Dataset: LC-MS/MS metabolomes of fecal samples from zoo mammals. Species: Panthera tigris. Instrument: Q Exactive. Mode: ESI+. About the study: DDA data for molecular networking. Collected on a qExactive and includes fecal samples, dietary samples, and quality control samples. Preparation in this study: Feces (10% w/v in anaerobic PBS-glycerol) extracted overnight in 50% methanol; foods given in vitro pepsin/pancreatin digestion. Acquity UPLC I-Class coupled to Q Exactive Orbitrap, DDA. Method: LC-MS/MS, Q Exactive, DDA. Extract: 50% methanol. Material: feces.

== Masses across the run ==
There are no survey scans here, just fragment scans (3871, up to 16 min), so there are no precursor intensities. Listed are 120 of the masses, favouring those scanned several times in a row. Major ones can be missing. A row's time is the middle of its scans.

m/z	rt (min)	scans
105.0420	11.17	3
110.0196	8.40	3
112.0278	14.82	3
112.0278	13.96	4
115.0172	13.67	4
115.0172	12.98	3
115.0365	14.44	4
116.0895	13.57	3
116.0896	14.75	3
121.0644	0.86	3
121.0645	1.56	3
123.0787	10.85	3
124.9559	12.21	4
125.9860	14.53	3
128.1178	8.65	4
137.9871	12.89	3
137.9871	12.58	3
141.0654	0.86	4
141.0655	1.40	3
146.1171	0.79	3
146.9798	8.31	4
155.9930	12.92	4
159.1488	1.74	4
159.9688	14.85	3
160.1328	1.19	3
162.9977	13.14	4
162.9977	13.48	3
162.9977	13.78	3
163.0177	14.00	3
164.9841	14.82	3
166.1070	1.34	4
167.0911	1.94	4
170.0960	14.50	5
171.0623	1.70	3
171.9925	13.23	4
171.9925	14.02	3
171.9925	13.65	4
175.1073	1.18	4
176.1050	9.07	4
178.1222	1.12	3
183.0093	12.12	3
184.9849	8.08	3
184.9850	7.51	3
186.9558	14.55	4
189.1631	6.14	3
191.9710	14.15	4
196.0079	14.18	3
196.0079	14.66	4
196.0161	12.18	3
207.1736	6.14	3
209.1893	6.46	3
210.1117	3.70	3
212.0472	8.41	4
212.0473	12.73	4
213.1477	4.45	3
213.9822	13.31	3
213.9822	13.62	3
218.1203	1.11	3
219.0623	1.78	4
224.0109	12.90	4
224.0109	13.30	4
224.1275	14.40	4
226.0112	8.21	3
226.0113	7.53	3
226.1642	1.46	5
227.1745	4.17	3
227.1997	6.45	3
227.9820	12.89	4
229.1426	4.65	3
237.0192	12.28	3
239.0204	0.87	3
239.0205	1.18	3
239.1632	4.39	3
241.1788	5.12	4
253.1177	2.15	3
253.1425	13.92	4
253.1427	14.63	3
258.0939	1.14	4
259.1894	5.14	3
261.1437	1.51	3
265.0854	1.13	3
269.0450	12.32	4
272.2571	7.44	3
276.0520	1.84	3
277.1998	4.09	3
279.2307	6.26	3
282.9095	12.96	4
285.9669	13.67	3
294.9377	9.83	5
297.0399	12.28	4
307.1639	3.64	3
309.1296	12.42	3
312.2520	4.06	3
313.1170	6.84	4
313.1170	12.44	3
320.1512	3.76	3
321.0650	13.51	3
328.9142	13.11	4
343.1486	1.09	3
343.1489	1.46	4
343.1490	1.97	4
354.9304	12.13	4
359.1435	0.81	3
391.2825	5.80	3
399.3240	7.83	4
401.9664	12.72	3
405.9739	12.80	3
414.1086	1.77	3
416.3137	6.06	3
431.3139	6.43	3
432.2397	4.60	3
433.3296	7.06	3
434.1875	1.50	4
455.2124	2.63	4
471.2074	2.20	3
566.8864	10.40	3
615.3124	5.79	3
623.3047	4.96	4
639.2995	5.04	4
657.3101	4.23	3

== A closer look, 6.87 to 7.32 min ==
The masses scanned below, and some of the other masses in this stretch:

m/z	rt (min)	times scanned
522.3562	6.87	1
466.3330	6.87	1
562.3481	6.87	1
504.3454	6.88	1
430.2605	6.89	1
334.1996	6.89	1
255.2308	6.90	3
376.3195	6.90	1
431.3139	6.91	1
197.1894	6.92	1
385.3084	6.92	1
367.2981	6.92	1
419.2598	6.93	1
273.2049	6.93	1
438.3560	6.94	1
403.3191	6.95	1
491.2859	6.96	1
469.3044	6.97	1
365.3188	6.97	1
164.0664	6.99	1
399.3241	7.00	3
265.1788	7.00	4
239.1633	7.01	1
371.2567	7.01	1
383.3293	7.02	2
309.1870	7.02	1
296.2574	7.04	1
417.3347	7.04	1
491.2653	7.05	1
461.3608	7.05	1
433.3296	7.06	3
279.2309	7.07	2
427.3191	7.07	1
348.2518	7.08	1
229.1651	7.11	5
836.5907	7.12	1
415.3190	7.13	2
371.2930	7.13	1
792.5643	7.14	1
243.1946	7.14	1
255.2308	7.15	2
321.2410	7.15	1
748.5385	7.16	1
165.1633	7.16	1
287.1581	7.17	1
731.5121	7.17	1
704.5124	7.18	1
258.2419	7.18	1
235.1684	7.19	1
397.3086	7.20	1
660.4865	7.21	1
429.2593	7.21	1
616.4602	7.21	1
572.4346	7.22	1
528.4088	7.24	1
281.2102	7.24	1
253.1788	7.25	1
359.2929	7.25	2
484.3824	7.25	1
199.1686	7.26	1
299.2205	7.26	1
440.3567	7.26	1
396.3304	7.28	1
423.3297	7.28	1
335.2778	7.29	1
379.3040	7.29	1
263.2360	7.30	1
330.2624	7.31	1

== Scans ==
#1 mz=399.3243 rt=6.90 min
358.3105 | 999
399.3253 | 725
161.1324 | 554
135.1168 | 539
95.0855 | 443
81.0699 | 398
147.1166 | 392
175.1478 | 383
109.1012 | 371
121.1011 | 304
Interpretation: C27H43O2+; most likely C27H46O4 as [M+H-2H2O]+. No structure assigned. Likely class: Steroids and steroid derivatives.
Peak assignments:
  81.0699 = C6H9+
  95.0855 = C7H11+
  109.1012 = C8H13+
  121.1011 = C9H13+
  135.1168 = C10H15+
  147.1166 = C11H15+
  161.1324 = C12H17+
  175.1478 = C13H19+
  399.3253 = C27H43O2+ (precursor)
Ranked candidates:
  3beta,7beta-Dihydroxy-5beta-cholestan-26-oic acid, CC(CCCC(C)C1CCC2C3C(O)CC4CC(O)CCC4(C)C3CCC12C)C(=O)O as [M+H-2H2O]+ 0.21
  3-hydroxy-5-cholestenoic acid, CC(CCCC(C)C1CCC2C3CC=C4CC(O)CCC4(C)C3CCC12C)C(=O)O as [M+H-H2O]+ 0.20
  something else 0.59

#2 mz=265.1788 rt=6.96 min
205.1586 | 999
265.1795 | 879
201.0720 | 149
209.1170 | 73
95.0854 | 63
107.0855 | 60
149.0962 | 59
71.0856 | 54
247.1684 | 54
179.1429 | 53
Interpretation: The ion is C16H25O3+.
Peak assignments:
  71.0856 = C5H11+
  95.0854 = C7H11+
  107.0855 = C8H11+
  149.0962 = C10H13O+
  179.1429 = C12H19O+ loss of C4H6O2
  205.1586 = C14H21O+ loss of C2H4O2
  209.1170 = C12H17O3+ loss of C4H8
  247.1684 = C16H23O2+ loss of H2O
  265.1795 = C16H25O3+ (precursor)

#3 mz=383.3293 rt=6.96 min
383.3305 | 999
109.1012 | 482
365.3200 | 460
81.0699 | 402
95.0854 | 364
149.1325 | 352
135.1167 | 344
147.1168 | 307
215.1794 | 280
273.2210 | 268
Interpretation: The ion is C27H43O+. Likely class: Steroids and steroid derivatives.
Peak assignments:
  81.0699 = C6H9+
  95.0854 = C7H11+
  109.1012 = C8H13+
  135.1167 = C10H15+
  147.1168 = C11H15+
  149.1325 = C11H17+
  215.1794 = C16H23+
  273.2210 = C19H29O+
  365.3200 = C27H41+ loss of H2O
  383.3305 = C27H43O+ (precursor)

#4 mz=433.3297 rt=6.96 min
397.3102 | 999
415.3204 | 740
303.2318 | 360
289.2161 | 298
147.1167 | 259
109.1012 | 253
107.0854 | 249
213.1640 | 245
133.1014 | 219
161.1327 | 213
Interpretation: The ion is C27H45O4+. Likely class: Steroids and steroid derivatives.
Peak assignments:
  107.0854 = C8H11+
  109.1012 = C8H13+
  133.1014 = C10H13+
  147.1167 = C11H15+
  161.1327 = C12H17+
  213.1640 = C16H21+
  289.2161 = C19H29O2+
  303.2318 = C20H31O2+
  397.3102 = C27H41O2+ loss of 2 H2O
  415.3204 = C27H43O3+ loss of H2O

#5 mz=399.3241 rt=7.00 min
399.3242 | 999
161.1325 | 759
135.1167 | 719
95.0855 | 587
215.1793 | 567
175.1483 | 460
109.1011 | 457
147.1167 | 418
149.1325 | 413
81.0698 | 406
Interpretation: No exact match. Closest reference: ChenoDeoxyCholic acid, CC(CCC(=O)O)C1CCC2C3C(O)CC4CC(O)CCC4(C)C3CCC12C ([M+H-2H2O]+ 357.2788), shifted by +42.0470 (+C3H6). That gives C27H43O2+.
Peak assignments:
  81.0698 = C6H9+
  95.0855 = C7H11+
  109.1011 = C8H13+
  135.1167 = C10H15+
  147.1167 = C11H15+
  149.1325 = C11H17+
  161.1325 = C12H17+
  175.1483 = C13H19+
  215.1793 = C16H23+
  399.3242 = C27H43O2+ (precursor)

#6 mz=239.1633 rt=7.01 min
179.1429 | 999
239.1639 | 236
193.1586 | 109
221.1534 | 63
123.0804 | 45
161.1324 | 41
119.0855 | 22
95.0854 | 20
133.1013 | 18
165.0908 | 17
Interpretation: The ion is C14H23O3+.
Peak assignments:
  123.0804 = C8H11O+
  161.1324 = C12H17+ loss of C2H6O3
  179.1429 = C12H19O+ loss of C2H4O2
  193.1586 = C13H21O+ loss of CH2O2
  221.1534 = C14H21O2+ loss of H2O
  239.1639 = C14H23O3+ (precursor)

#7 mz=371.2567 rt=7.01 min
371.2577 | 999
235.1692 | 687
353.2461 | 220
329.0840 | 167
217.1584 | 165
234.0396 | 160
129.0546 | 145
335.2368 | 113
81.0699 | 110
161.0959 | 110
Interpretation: The ion is C24H35O3+. Likely class: Steroids and steroid derivatives.
Peak assignments:
  81.0699 = C6H9+
  129.0546 = C6H9O3+
  161.0959 = C11H13O+
  217.1584 = C15H21O+
  235.1692 = C15H23O2+
  335.2368 = C24H31O+ loss of 2 H2O
  353.2461 = C24H33O2+ loss of H2O
  371.2577 = C24H35O3+ (precursor)

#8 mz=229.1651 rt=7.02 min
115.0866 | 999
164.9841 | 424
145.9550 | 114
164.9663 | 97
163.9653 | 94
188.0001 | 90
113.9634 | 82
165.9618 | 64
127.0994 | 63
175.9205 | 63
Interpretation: The ion is C10H21N4O2+.
Peak assignments:
  115.0866 = C5H11N2O+

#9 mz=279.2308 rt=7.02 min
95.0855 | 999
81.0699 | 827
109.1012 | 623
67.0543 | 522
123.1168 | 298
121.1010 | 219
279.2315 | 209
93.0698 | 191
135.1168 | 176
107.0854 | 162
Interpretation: The ion is C18H31O2+. Likely class: Fatty Acyls.
Peak assignments:
  67.0543 = C5H7+
  81.0699 = C6H9+
  93.0698 = C7H9+
  95.0855 = C7H11+
  107.0854 = C8H11+
  109.1012 = C8H13+
  121.1010 = C9H13+
  123.1168 = C9H15+
  135.1168 = C10H15+
  279.2315 = C18H31O2+ (precursor)

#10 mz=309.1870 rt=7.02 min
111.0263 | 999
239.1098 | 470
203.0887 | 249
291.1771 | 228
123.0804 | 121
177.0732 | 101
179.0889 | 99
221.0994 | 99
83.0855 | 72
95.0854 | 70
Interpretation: The ion is best explained as C18H29O2S+.
Peak assignments:
  83.0855 = C6H11+
  95.0854 = C7H11+
  111.0263 = C6H7S+
  123.0804 = C8H11O+
  177.0732 = C11H13S+
  179.0889 = C11H15S+
  221.0994 = C13H17OS+ loss of C5H12O
  239.1098 = C13H19O2S+ loss of C5H10
  291.1771 = C18H27OS+ loss of H2O

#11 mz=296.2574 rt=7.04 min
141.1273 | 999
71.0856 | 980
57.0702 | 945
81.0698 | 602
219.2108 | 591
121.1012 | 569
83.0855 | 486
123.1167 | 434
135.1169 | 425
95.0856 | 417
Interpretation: The ion is C18H34NO2+.
Peak assignments:
  57.0702 = C4H9+
  71.0856 = C5H11+
  81.0698 = C6H9+
  83.0855 = C6H11+
  95.0856 = C7H11+
  121.1012 = C9H13+
  123.1167 = C9H15+
  135.1169 = C10H15+
  141.1273 = C9H17O+
  219.2108 = C16H27+ loss of C2H7NO2

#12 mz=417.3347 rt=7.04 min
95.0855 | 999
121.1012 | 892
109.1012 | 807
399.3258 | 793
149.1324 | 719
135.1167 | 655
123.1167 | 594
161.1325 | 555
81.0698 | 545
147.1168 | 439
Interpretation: Appears at about the same time as scan 1, and the two masses fit one molecule, C27H46O4, as [M+H-2H2O]+ there and [M+H-H2O]+ here. The ion is then C27H45O3+.
Peak assignments:
  81.0698 = C6H9+
  95.0855 = C7H11+
  109.1012 = C8H13+
  121.1012 = C9H13+
  123.1167 = C9H15+
  135.1167 = C10H15+
  147.1168 = C11H15+
  149.1324 = C11H17+
  161.1325 = C12H17+
  399.3258 = C27H43O2+ loss of H2O
Ranked candidates:
  3beta,7beta-Dihydroxy-5beta-cholestan-26-oic acid, CC(CCCC(C)C1CCC2C3C(O)CC4CC(O)CCC4(C)C3CCC12C)C(=O)O as [M+H-H2O]+ 0.15
  3beta,12alpha-Dihydroxy-5beta-cholestan-26-oic acid, CC(CCCC(C)C1CCC2C3CCC4CC(O)CCC4(C)C3CC(O)C12C)C(=O)O as [M+H-H2O]+ 0.05
  3-hydroxy-5-cholestenoic acid, CC(CCCC(C)C1CCC2C3CC=C4CC(O)CCC4(C)C3CCC12C)C(=O)O as [M+H]+ 0.04
  something else 0.76

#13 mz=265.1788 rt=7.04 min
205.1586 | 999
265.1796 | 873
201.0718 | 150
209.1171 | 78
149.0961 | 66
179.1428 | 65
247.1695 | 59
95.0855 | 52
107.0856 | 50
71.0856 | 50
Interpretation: The ion is C16H25O3+.
Peak assignments:
  71.0856 = C5H11+
  95.0855 = C7H11+
  107.0856 = C8H11+
  149.0961 = C10H13O+
  179.1428 = C12H19O+ loss of C4H6O2
  205.1586 = C14H21O+ loss of C2H4O2
  209.1171 = C12H17O3+ loss of C4H8
  247.1695 = C16H23O2+ loss of H2O
  265.1796 = C16H25O3+ (precursor)

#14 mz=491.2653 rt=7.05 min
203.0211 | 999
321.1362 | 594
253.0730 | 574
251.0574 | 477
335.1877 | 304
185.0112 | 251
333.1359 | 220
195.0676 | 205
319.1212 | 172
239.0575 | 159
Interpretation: Candidate ion formulas, none certain: C26H40N2O5P+, score 0.16. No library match.

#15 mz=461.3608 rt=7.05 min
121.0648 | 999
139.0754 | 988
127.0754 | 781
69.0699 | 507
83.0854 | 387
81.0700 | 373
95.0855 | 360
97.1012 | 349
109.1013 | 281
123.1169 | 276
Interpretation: The ion is C29H49O4+.
Peak assignments:
  69.0699 = C5H9+
  81.0700 = C6H9+
  83.0854 = C6H11+
  95.0855 = C7H11+
  97.1012 = C7H13+
  109.1013 = C8H13+
  121.0648 = C8H9O+
  123.1169 = C9H15+
  127.0754 = C7H11O2+
  139.0754 = C8H11O2+

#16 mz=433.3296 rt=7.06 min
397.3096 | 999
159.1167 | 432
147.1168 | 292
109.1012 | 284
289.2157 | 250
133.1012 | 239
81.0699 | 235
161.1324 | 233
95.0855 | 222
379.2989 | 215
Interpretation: The ion is C27H45O4+. Likely class: Steroids and steroid derivatives.
Peak assignments:
  81.0699 = C6H9+
  95.0855 = C7H11+
  109.1012 = C8H13+
  133.1012 = C10H13+
  147.1168 = C11H15+
  159.1167 = C12H15+
  161.1324 = C12H17+
  289.2157 = C19H29O2+
  379.2989 = C27H39O+ loss of 3 H2O
  397.3096 = C27H41O2+ loss of 2 H2O

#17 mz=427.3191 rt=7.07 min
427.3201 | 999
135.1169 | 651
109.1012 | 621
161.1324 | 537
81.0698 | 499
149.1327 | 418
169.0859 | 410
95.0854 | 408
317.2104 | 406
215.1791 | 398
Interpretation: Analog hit: ChenoDeoxyCholic acid | CC(CCC(=O)O)C1CCC2C3C(O)CC4CC(O)CCC4(C)C3CCC12C | [M+H-2H2O]+ | delta +70.0419 | +C4H6O. That gives C28H43O3+. The scaffold is a hypothesis.
Peak assignments:
  81.0698 = C6H9+
  95.0854 = C7H11+
  109.1012 = C8H13+
  135.1169 = C10H15+
  149.1327 = C11H17+
  161.1324 = C12H17+
  169.0859 = C9H13O3+
  215.1791 = C16H23+
  317.2104 = C20H29O3+
  427.3201 = C28H43O3+ (precursor)

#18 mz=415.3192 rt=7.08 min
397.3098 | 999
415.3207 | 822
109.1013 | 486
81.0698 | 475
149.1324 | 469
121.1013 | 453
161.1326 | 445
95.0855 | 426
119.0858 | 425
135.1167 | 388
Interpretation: The ion is C27H43O3+. Likely class: Steroids and steroid derivatives.
Peak assignments:
  81.0698 = C6H9+
  95.0855 = C7H11+
  109.1013 = C8H13+
  119.0858 = C9H11+
  121.1013 = C9H13+
  135.1167 = C10H15+
  149.1324 = C11H17+
  161.1326 = C12H17+
  397.3098 = C27H41O2+ loss of H2O
  415.3207 = C27H43O3+ (precursor)

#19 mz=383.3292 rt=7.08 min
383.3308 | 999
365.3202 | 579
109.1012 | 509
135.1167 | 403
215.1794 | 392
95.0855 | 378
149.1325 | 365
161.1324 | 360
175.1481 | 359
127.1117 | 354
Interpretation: The ion is C27H43O+. Likely class: Steroids and steroid derivatives.
Peak assignments:
  95.0855 = C7H11+
  109.1012 = C8H13+
  127.1117 = C8H15O+
  135.1167 = C10H15+
  149.1325 = C11H17+
  161.1324 = C12H17+
  175.1481 = C13H19+
  215.1794 = C16H23+
  365.3202 = C27H41+ loss of H2O
  383.3308 = C27H43O+ (precursor)
Ranked candidates for C27H46O3 [M+H-2H2O]+:
  Dihydroxycholesterol, CC(CCCC(C)C1CCC2C3CC=C4CC(O)CCC4(C)C3CCC12C)C(O)O 0.06
  CC(CCCC(C)C1CCC2C3CC=C4CC(O)CCC4(C)C3CCC12C)COO 0.04
  something else 0.90

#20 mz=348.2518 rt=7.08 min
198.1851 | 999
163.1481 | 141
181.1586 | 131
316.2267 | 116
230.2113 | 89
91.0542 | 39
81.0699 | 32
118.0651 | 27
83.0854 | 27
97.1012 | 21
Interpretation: The ion is C21H34NO3+. Likely class: Benzene and substituted derivatives.
Peak assignments:
  163.1481 = C12H19+
  181.1586 = C12H21O+
  198.1851 = C12H24NO+
  230.2113 = C13H28NO2+
  316.2267 = C20H30NO2+ loss of CH4O

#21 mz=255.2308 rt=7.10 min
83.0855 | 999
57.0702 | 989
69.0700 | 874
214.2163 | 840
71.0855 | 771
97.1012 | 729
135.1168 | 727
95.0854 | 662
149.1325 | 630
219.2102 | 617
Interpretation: The ion is C16H31O2+. Likely class: Fatty Acyls.
Peak assignments:
  57.0702 = C4H9+
  69.0700 = C5H9+
  71.0855 = C5H11+
  83.0855 = C6H11+
  95.0854 = C7H11+
  97.1012 = C7H13+
  135.1168 = C10H15+
  219.2102 = C16H27+ loss of 2 H2O

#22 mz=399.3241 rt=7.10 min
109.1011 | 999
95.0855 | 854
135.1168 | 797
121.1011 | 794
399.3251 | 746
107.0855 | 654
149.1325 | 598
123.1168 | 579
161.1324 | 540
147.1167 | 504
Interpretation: The ion is C27H43O2+. Likely class: Steroids and steroid derivatives.
Peak assignments:
  95.0855 = C7H11+
  107.0855 = C8H11+
  109.1011 = C8H13+
  121.1011 = C9H13+
  123.1168 = C9H15+
  135.1168 = C10H15+
  147.1167 = C11H15+
  149.1325 = C11H17+
  161.1324 = C12H17+
  399.3251 = C27H43O2+ (precursor)

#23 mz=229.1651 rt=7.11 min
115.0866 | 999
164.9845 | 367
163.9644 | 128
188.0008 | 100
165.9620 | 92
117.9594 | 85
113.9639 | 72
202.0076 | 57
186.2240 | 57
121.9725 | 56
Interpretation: The ion is C10H21N4O2+.
Peak assignments:
  115.0866 = C5H11N2O+

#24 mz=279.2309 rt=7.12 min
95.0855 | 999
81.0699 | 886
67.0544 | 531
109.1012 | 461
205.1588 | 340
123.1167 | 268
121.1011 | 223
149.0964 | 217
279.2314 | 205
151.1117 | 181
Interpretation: The ion is C18H31O2+. Likely class: Fatty Acyls.
Peak assignments:
  67.0544 = C5H7+
  81.0699 = C6H9+
  95.0855 = C7H11+
  109.1012 = C8H13+
  121.1011 = C9H13+
  123.1167 = C9H15+
  149.0964 = C10H13O+
  151.1117 = C10H15O+
  205.1588 = C14H21O+ loss of C4H10O
  279.2314 = C18H31O2+ (precursor)

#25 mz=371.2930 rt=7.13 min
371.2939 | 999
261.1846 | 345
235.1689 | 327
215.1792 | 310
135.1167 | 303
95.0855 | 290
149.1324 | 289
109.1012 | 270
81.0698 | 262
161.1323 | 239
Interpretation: The ion is C25H39O2+. Likely class: Steroids and steroid derivatives.
Peak assignments:
  81.0698 = C6H9+
  95.0855 = C7H11+
  109.1012 = C8H13+
  135.1167 = C10H15+
  149.1324 = C11H17+
  161.1323 = C12H17+
  215.1792 = C16H23+
  235.1689 = C15H23O2+
  261.1846 = C17H25O2+
  371.2939 = C25H39O2+ (precursor)

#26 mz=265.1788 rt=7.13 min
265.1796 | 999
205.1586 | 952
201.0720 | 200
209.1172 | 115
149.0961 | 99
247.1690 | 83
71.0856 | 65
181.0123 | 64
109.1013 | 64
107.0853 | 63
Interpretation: The ion is C16H25O3+.
Peak assignments:
  71.0856 = C5H11+
  107.0853 = C8H11+
  109.1013 = C8H13+
  149.0961 = C10H13O+
  205.1586 = C14H21O+ loss of C2H4O2
  209.1172 = C12H17O3+ loss of C4H8
  247.1690 = C16H23O2+ loss of H2O
  265.1796 = C16H25O3+ (precursor)

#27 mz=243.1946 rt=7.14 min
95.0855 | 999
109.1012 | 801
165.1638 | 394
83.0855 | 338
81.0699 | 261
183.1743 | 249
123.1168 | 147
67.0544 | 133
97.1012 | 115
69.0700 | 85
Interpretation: The ion is C14H27O3+.
Peak assignments:
  67.0544 = C5H7+
  69.0700 = C5H9+
  81.0699 = C6H9+
  83.0855 = C6H11+
  95.0855 = C7H11+
  97.1012 = C7H13+
  109.1012 = C8H13+
  123.1168 = C9H15+
  165.1638 = C12H21+ loss of C2H6O3
  183.1743 = C12H23O+ loss of C2H4O2
Ranked candidates for C14H26O3 [M+H]+:
  [(Z)-12-hydroxydodec-9-enyl] acetate, CC(=O)OCCCCCCCCC=CCCO 0.15
  something else 0.85

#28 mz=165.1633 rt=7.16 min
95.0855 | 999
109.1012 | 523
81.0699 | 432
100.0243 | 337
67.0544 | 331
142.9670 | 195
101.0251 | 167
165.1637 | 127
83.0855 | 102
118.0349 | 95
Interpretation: The ion is C12H21+.
Peak assignments:
  67.0544 = C5H7+ loss of C7H14
  81.0699 = C6H9+ loss of C6H12
  83.0855 = C6H11+ loss of C6H10
  95.0855 = C7H11+ loss of C5H10
  109.1012 = C8H13+ loss of C4H8
  165.1637 = C12H21+ (precursor)
Ranked candidates for C12H22O [M+H-H2O]+:
  Geosmin, CC1CCCC2(C)CCCCC12O 0.06
  dodeca-3,5-dien-2-ol, CCCCCCC=CC=CC(C)O 0.06
  CCC=CC=CC(O)CCCCC (in silico) 0.03
  something else 0.85

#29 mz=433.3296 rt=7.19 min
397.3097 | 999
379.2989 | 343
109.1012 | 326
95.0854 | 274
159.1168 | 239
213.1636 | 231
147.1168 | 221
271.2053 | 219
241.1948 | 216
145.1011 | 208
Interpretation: The ion is C27H45O4+. Likely class: Steroids and steroid derivatives.
Peak assignments:
  95.0854 = C7H11+
  109.1012 = C8H13+
  145.1011 = C11H13+
  147.1168 = C11H15+
  159.1168 = C12H15+
  213.1636 = C16H21+
  241.1948 = C18H25+
  271.2053 = C19H27O+
  379.2989 = C27H39O+ loss of 3 H2O
  397.3097 = C27H41O2+ loss of 2 H2O

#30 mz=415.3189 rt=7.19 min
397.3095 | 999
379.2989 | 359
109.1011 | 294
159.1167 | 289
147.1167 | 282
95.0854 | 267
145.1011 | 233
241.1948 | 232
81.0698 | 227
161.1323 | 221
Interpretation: The ion is C27H43O3+. Likely class: Steroids and steroid derivatives.
Peak assignments:
  81.0698 = C6H9+
  95.0854 = C7H11+
  109.1011 = C8H13+
  145.1011 = C11H13+
  147.1167 = C11H15+
  159.1167 = C12H15+
  161.1323 = C12H17+
  241.1948 = C18H25+
  379.2989 = C27H39O+ loss of 2 H2O
  397.3095 = C27H41O2+ loss of H2O

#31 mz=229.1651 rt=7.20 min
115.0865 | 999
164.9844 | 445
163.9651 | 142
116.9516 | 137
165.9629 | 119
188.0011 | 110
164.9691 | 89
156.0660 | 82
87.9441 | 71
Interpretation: The ion is C10H21N4O2+.
Peak assignments:
  115.0865 = C5H11N2O+

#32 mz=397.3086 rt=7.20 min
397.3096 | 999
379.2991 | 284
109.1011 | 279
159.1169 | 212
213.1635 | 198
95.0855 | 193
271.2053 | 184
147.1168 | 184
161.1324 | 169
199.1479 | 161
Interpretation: The ion is C27H41O2+. Likely class: Steroids and steroid derivatives. Possibly formed in the source.
Peak assignments:
  95.0855 = C7H11+
  109.1011 = C8H13+
  147.1168 = C11H15+
  159.1169 = C12H15+
  161.1324 = C12H17+
  199.1479 = C15H19+
  213.1635 = C16H21+
  271.2053 = C19H27O+
  379.2991 = C27H39O+ loss of H2O
  397.3096 = C27H41O2+ (precursor)

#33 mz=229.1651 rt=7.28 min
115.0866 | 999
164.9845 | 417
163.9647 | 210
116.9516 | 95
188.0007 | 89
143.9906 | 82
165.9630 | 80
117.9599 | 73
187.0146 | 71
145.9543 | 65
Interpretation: The ion is C10H21N4O2+.
Peak assignments:
  115.0866 = C5H11N2O+

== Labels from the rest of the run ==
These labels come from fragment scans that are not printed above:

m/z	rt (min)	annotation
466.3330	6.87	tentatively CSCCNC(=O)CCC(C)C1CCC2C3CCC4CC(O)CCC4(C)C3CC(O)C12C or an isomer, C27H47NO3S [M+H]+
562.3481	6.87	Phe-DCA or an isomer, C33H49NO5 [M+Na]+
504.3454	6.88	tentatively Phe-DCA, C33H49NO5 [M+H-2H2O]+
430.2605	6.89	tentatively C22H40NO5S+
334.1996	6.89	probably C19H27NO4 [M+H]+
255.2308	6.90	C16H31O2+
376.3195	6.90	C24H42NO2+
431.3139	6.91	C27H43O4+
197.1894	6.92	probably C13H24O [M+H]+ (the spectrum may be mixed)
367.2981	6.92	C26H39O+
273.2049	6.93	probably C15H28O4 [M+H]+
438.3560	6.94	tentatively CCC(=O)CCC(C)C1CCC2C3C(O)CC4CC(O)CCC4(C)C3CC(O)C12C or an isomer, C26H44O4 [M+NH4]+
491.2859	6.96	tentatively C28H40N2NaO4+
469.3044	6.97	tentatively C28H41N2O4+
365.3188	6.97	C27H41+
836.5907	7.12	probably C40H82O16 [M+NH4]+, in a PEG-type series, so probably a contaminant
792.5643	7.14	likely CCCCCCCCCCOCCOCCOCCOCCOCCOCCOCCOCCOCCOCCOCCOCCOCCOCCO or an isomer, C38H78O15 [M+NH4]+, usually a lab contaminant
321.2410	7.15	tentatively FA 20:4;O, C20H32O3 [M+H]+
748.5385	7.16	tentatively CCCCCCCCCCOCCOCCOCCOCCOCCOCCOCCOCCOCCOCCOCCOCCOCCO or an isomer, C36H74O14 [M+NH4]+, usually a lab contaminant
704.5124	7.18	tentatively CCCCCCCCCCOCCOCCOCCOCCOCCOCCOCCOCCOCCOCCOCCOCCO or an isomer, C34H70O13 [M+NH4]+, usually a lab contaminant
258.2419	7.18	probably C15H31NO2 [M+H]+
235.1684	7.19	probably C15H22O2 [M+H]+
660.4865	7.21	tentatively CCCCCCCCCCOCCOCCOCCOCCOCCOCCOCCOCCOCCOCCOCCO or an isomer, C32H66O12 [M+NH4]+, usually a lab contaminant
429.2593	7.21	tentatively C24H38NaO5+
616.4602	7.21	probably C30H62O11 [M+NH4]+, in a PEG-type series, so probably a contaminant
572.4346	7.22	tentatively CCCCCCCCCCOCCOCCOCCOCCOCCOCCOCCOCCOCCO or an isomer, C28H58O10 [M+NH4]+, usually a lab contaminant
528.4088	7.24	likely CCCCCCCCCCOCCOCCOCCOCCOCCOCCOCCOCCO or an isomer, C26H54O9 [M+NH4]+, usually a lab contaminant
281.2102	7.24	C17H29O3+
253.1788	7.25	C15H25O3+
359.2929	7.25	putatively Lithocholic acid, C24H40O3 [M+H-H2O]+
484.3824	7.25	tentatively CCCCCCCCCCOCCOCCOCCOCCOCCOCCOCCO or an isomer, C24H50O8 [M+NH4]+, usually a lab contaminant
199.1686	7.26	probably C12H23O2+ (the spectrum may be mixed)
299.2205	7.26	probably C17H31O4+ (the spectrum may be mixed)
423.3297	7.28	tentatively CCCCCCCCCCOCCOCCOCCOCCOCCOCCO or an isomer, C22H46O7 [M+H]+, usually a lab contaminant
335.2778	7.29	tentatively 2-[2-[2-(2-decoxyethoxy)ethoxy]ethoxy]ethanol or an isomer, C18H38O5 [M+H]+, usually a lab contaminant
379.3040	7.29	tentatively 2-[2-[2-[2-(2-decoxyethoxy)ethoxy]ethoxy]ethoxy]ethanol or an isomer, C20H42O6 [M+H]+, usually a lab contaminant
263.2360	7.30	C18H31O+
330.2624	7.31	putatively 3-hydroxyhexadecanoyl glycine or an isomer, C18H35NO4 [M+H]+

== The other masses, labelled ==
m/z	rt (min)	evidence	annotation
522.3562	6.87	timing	probably [M+H-H2O]+ of the molecule that gives 504.3454 (tentatively Phe-DCA)
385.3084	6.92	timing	probably [M+H-2H2O]+ of the molecule that gives 438.3560 (C26H44O4)
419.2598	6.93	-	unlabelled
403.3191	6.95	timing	probably [M+H-H2O]+ of the molecule that gives 438.3560 (C26H44O4)
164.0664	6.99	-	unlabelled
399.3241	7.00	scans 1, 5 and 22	probably C27H46O4 [M+H-2H2O]+
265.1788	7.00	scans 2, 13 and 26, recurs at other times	C16H25O3+ (perhaps background, or a peak's tail)
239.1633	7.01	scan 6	C14H23O3+
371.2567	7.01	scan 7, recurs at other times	C24H35O3+ (perhaps background, or a peak's tail)
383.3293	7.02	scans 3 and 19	C27H43O+
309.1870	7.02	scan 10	C18H29O2S+
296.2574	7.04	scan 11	C18H34NO2+
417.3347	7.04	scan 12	C27H45O3+
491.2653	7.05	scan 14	unlabelled
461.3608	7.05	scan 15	C29H49O4+
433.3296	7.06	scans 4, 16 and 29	C27H45O4+
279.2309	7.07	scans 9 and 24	C18H31O2+
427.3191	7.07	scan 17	C28H43O3+
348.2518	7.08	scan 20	C21H34NO3+
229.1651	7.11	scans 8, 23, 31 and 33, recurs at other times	C10H21N4O2+ (perhaps background, or a peak's tail)
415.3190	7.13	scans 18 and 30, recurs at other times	C27H43O3+ (perhaps background, or a peak's tail)
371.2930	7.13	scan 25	C25H39O2+
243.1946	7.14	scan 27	C14H27O3+
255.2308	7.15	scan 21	C16H31O2+
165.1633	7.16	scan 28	C12H21+
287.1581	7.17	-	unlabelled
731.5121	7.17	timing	probably [M+H]+ of the molecule that gives 748.5385 (C36H74O14), usually a lab contaminant
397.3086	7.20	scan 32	C27H41O2+
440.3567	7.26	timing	probably [M+NH4]+ of the molecule that gives 423.3297 (tentatively CCCCCCCCCCOCCOCCOCCOCCOCCOCCO or an isomer), usually a lab contaminant
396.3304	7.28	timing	probably [M+NH4]+ of the molecule that gives 379.3040 (C20H42O6), usually a lab contaminant

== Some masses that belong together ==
- At 6.88 min, 2 masses probably come from one molecule, tentatively Phe-DCA (C33H49NO5): 504.3454 [M+H-2H2O]+ and 522.3562 [M+H-H2O]+.
- At 6.94 min, 3 masses probably come from one molecule, tentatively CCC(=O)CCC(C)C1CCC2C3C(O)CC4CC(O)CCC4(C)C3CC(O)C12C or an isomer (C26H44O4): 438.3560 [M+NH4]+, 403.3191 [M+H-H2O]+ and 385.3084 [M+H-2H2O]+.
- At 7.16 min, 2 masses probably come from one molecule, tentatively CCCCCCCCCCOCCOCCOCCOCCOCCOCCOCCOCCOCCOCCOCCOCCOCCO or an isomer (C36H74O14), usually a lab contaminant: 748.5385 [M+NH4]+ and 731.5121 [M+H]+.
- At 7.28 min, 2 masses probably come from one molecule, tentatively CCCCCCCCCCOCCOCCOCCOCCOCCOCCO or an isomer (C22H46O7), usually a lab contaminant: 423.3297 [M+H]+ and 440.3567 [M+NH4]+.
- At 7.29 min, 2 masses probably come from one molecule, tentatively 2-[2-[2-[2-(2-decoxyethoxy)ethoxy]ethoxy]ethoxy]ethanol or an isomer (C20H42O6), usually a lab contaminant: 379.3040 [M+H]+ and 396.3304 [M+NH4]+.